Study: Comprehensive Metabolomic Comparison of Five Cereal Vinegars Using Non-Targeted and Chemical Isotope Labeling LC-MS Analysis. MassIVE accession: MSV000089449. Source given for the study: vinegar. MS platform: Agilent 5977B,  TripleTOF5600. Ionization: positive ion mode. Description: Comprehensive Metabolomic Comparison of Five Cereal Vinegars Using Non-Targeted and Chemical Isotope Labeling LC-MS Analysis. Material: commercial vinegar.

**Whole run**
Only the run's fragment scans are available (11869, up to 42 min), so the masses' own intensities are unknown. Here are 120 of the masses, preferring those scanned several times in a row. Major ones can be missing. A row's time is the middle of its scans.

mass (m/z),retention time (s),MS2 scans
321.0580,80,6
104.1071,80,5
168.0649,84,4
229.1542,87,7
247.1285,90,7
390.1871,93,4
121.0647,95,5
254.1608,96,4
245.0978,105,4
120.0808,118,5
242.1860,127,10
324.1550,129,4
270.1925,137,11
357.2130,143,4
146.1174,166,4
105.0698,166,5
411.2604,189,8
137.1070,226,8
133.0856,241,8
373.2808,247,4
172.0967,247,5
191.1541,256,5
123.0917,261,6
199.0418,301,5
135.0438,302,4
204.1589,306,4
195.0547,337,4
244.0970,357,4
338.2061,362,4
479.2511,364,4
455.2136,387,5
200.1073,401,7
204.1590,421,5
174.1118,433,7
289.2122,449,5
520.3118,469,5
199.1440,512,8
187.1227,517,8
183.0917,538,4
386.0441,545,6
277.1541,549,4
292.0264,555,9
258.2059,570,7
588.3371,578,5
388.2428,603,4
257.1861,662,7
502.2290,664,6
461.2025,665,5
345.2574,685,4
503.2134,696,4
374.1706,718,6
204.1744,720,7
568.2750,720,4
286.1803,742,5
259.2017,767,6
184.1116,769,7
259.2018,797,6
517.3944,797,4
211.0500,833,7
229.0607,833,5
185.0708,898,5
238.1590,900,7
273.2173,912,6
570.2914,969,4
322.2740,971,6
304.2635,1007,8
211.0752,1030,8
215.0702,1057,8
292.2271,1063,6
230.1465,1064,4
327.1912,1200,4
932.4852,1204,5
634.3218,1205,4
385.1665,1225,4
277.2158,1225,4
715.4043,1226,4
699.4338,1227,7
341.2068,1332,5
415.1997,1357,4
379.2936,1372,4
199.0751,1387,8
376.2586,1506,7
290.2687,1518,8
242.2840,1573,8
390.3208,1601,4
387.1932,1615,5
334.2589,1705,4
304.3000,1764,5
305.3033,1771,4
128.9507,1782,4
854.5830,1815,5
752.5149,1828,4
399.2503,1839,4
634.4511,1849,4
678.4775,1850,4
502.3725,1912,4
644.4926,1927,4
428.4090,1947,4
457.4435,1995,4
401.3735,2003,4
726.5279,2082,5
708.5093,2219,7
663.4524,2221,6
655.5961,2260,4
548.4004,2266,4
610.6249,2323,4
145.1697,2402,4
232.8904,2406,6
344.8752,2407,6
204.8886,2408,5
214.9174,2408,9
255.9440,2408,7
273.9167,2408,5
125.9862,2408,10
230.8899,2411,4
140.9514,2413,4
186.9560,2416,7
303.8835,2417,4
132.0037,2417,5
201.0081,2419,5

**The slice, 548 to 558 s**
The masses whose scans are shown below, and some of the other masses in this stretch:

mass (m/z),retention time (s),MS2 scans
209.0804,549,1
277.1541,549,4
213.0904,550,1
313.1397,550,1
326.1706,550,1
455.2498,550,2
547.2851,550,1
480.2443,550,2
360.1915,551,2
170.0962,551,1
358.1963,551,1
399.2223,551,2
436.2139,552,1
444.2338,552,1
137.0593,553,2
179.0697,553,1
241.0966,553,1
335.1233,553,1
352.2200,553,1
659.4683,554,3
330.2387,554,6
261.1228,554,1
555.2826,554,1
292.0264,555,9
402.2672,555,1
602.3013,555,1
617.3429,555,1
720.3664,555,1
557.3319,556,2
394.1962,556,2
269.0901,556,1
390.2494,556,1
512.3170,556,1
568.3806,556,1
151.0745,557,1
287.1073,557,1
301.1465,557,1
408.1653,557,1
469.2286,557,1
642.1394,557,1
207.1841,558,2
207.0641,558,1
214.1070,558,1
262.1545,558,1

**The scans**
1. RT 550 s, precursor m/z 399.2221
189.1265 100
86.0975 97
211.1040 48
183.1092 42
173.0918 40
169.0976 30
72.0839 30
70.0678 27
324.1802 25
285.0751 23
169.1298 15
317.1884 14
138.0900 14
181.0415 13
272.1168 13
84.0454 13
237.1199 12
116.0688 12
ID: The ion is C18H31N4O6+. Another ion of the same compound would help confirm this.
Fragment ions: 84.0454: C4H6NO+; 86.0975: C5H12N+; 169.0976: C8H13N2O2+; 173.0918: C7H13N2O3+; 183.1092: C4H15N4O4+; 211.1040: C5H15N4O5+ (C13H16O lost); 237.1199: C7H17N4O5+ (C11H14O lost); 324.1802: C17H26NO5+ (CH5N3O lost)

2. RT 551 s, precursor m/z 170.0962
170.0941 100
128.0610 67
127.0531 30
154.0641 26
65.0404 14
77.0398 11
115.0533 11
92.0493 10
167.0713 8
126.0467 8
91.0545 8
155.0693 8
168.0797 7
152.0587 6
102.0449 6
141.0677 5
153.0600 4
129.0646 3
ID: Losses from the precursor: C6H6 to 92.0493. Ranked ion formulas (unconfirmed): C12H12N+ 0.94. If C12H12N+: assigned ions: 154.0641 C11H8N+, 127.0531 C10H7+, 115.0533 C9H7+, 92.0493 C6H6N+, 91.0545 C7H7+, 77.0398 C6H5+.

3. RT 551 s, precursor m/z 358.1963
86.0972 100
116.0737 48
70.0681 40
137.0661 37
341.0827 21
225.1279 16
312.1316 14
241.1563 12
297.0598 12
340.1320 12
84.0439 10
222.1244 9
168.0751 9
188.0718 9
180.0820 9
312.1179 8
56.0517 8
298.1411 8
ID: C16H28N3O6+; most likely C16H27N3O6 as [M+H]+. No structure assigned.

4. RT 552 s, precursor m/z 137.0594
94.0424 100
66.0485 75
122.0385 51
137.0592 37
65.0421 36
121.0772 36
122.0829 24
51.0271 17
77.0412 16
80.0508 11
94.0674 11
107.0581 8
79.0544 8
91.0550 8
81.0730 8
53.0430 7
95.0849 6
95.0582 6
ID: Tentative composition C8H9O2+. A better scan would help confirm this. Much of the strong signal is not assigned to this ion.

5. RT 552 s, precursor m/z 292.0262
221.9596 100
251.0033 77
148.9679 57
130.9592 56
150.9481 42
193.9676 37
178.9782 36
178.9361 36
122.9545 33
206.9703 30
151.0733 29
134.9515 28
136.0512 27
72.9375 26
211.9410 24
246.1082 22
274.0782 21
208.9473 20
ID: Likely inorganic or metal-containing ion. A better scan would help confirm this.

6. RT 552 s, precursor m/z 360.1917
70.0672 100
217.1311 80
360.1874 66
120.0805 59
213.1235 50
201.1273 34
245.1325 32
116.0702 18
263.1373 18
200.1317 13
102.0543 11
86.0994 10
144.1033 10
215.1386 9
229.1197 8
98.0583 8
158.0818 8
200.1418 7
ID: Fragments with one fitting formula: 144.1033 C7H14NO2+, 120.0805 C8H10N+, 116.0702 C5H10NO2+, 102.0543 C4H8NO2+.

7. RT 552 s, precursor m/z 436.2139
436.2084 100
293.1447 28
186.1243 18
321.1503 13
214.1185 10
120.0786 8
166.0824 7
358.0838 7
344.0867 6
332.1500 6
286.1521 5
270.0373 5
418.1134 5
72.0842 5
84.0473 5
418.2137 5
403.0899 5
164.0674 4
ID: Unknown.

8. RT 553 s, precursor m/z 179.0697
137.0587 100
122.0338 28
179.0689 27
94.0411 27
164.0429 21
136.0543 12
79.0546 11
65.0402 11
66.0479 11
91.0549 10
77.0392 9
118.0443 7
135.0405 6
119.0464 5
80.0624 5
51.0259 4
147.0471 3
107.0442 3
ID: Losses from the precursor: C2H2O to 137.0587. Ranked ion formulas (unconfirmed): C10H11O3+ 0.94. Top candidate: [M+H]+ of C10H10O3. If C10H11O3+: fragment formulas: 137.0587 C8H9O2+, 91.0549 C7H7+, 79.0546 C6H7+, 77.0392 C6H5+. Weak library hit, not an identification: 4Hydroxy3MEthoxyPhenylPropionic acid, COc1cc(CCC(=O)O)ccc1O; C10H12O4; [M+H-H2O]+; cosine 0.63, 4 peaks.

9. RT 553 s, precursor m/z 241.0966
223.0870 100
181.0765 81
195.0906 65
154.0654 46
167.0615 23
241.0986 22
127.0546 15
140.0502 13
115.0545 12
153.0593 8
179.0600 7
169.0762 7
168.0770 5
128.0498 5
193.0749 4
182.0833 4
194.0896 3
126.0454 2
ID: [M+H]+ of 3-(9H-pyrido(3,4-b)indol-1-yl)propanoic acid (C14H12N2O2); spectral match. O=C(O)CCc1nccc2c1[nH]c1ccccc12.
Fragment ions: 115.0545: C9H7+ (C5H6N2O2 lost); 140.0502: C10H6N+ (C4H7NO2 lost); 154.0654: C11H8N+ (C3H5NO2 lost); 167.0615: C11H7N2+ (*c1nccc2c1[nH]c1ccccc12); 169.0762: C11H9N2+ (*c1nccc2c1[nH]c1ccccc12); 181.0765: C12H9N2+ (*Cc1nccc2c1[nH]c1ccccc12); 193.0749: C13H9N2+ (CH4O2 lost); 195.0906: C13H11N2+ (CH2O2 lost); 223.0870: C14H11N2O+ (H2O lost); 241.0986: C14H13N2O2+ (precursor)

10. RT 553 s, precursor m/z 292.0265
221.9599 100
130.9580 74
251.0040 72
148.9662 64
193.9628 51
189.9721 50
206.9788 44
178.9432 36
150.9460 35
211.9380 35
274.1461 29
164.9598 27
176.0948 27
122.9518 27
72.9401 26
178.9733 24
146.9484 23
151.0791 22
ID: Likely inorganic or metal-containing ion. A better scan would help confirm this.

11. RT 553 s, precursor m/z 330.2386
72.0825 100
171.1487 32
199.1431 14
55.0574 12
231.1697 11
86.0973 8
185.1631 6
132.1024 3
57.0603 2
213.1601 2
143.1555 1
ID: The ion is C16H32N3O4+. Much of the strong signal is not assigned to this ion.

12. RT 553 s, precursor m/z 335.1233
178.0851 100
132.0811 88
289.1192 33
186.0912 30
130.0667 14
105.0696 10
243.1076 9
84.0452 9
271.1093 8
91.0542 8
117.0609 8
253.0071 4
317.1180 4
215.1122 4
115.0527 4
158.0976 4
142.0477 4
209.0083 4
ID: C16H19N2O6+; most likely C16H18N2O6 as [M+H]+. No structure assigned.
Fragment ions: 84.0452: C4H6NO+; 91.0542: C7H7+; 105.0696: C8H9+; 132.0811: C9H10N+; 178.0851: C10H12NO2+ (C6H7NO4 lost); 186.0912: C12H12NO+ (C4H7NO5 lost); 271.1093: C15H15N2O3+ (CH2O2 + H2O lost); 289.1192: C15H17N2O4+ (CH2O2 lost)

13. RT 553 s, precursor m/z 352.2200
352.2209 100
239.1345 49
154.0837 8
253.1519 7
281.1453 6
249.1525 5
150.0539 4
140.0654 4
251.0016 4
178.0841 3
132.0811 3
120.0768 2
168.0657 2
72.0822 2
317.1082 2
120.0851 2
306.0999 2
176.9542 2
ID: The ion is C16H31N3NaO4+. Another ion of the same compound would help confirm this.

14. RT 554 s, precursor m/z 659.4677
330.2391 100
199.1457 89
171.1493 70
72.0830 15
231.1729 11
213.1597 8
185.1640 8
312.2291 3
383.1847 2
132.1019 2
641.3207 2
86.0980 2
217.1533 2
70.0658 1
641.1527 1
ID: The ion is C32H63N6O8+.
Fragment ions: 171.1493: C9H19N2O+; 185.1640: C10H21N2O+; 199.1457: C10H19N2O2+; 213.1597: C11H21N2O2+; 330.2391: C16H32N3O4+

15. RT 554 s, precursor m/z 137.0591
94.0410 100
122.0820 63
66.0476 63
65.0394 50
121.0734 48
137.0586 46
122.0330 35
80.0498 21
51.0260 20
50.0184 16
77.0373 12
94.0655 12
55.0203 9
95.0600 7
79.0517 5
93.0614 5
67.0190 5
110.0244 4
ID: Tentative composition C8H9O2+.
Fragment ions: 65.0394: C5H5+ (C3H4O2 lost); 67.0190: C4H3O+ (C4H6O lost); 77.0373: C6H5+ (C2H4O2 lost); 137.0586: C8H9O2+ (precursor)

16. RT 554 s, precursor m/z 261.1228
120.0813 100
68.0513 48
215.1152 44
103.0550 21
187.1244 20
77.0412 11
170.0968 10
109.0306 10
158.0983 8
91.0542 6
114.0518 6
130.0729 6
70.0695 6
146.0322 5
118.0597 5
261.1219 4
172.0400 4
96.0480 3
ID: Losses from the precursor: C2H2O3 to 187.1244. Fragments with one fitting formula: 170.0968 C12H12N+, 120.0813 C8H10N+, 103.0550 C8H7+, 91.0542 C7H7+.

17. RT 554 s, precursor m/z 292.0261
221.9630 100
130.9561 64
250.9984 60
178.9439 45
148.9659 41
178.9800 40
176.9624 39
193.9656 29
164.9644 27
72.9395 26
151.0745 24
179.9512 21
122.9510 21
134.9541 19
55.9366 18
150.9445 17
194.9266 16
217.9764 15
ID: Likely inorganic or metal-containing ion.

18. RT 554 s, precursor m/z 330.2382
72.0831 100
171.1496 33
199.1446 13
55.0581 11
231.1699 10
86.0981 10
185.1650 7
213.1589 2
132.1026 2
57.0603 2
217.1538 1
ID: The ion is C16H32N3O4+. Much of the strong signal is not assigned to this ion.

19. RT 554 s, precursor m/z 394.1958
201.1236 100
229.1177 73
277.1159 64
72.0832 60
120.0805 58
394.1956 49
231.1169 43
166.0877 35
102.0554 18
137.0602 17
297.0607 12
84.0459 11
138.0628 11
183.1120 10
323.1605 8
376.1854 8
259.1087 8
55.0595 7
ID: Tentatively Val-Glu-Phe, CC(C)C(N)C(=O)NC(CCC(=O)O)C(=O)NC(Cc1ccccc1)C(=O)O or a related isomer (C19H27N3O6, [M+H]+). Class: Carboxylic acids and derivatives.
Fragment ions: 102.0554: C4H8NO2+; 120.0805: C8H10N+; 137.0602: C8H9O2+; 166.0877: C9H12NO2+; 183.1120: C9H15N2O2+; 201.1236: C9H17N2O3+ (C10H11NO3 lost); 229.1177: C10H17N2O4+ (C9H11NO2 lost); 231.1169: C18H15+; 259.1087: C14H15N2O3+ (C5H13NO3 lost); 323.1605: C16H23N2O5+ (C3H5NO lost); 376.1854: C19H26N3O5+ (H2O lost); 394.1956: C19H28N3O6+ (precursor)

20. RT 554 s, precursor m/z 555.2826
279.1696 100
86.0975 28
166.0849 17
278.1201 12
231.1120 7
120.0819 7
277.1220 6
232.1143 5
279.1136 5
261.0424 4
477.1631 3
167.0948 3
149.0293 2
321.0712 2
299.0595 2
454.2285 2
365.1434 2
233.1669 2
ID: Fragments with one fitting formula: 120.0819 C8H10N+, 86.0975 C5H12N+.

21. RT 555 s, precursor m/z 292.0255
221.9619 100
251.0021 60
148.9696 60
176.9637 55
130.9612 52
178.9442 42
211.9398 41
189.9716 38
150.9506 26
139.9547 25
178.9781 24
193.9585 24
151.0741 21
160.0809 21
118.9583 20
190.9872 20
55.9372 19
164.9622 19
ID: Likely inorganic or metal-containing ion. A better scan would help confirm this.

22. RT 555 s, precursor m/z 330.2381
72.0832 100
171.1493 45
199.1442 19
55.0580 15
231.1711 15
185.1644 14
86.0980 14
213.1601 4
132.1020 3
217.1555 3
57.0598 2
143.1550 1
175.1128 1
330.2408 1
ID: The ion is C16H32N3O4+. Much of the strong signal is not assigned to this ion.

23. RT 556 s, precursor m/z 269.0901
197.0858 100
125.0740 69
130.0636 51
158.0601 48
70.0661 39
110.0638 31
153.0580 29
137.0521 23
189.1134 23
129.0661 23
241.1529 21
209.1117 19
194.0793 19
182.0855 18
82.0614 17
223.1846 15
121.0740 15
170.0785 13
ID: Fragments with one fitting formula: 70.0661 C4H8N+.

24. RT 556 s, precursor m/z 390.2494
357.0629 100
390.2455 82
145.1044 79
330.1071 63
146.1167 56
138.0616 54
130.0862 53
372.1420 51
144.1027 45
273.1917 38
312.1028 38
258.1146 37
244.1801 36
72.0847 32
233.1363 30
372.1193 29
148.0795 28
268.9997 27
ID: Fragments with one fitting formula: 144.1027 C7H14NO2+.

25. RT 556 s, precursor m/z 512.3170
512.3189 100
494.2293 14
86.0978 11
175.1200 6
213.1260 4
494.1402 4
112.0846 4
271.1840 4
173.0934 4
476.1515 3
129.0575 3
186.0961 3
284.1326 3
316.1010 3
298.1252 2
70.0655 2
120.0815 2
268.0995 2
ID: Fragments with one fitting formula: 120.0815 C8H10N+, 86.0978 C5H12N+, 70.0655 C4H8N+.

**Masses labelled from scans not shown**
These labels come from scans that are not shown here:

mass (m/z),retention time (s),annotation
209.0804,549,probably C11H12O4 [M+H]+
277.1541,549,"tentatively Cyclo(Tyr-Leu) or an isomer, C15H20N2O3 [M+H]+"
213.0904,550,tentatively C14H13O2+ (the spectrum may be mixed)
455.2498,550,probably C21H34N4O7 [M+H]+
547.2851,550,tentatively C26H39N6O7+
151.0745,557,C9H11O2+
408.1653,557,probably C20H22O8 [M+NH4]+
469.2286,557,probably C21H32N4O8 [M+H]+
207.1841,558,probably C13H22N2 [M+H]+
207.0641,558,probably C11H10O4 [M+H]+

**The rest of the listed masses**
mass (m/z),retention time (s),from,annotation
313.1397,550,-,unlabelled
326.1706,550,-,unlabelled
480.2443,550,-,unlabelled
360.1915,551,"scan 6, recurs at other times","unlabelled (perhaps background, or a peak's tail)"
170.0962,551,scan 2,unlabelled
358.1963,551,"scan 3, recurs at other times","probably C16H27N3O6 [M+H]+ (perhaps background, or a peak's tail)"
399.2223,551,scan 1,probably C18H31N4O6+
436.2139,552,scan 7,unlabelled
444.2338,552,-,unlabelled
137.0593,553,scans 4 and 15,tentatively C8H9O2+ (the spectrum may be mixed)
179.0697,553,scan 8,unlabelled
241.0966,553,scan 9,"putatively 3-(9H-pyrido(3,4-b)indol-1-yl)propanoic acid, C14H12N2O2 [M+H]+"
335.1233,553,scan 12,probably C16H18N2O6 [M+H]+
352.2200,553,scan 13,probably C16H31N3NaO4+
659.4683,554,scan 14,C32H63N6O8+
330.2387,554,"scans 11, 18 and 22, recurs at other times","probably C16H32N3O4+ (the spectrum may be mixed) (perhaps background, or a peak's tail)"
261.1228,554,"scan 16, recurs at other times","unlabelled (perhaps background, or a peak's tail)"
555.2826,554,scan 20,unlabelled
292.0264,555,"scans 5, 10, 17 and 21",probably an inorganic or metal-containing ion
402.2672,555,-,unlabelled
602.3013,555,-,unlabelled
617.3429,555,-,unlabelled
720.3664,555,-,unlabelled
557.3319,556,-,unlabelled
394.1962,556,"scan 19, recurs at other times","tentatively Val-Glu-Phe or an isomer, C19H27N3O6 [M+H]+ (perhaps background, or a peak's tail)"
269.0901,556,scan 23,unlabelled
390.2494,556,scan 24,unlabelled
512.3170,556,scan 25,unlabelled
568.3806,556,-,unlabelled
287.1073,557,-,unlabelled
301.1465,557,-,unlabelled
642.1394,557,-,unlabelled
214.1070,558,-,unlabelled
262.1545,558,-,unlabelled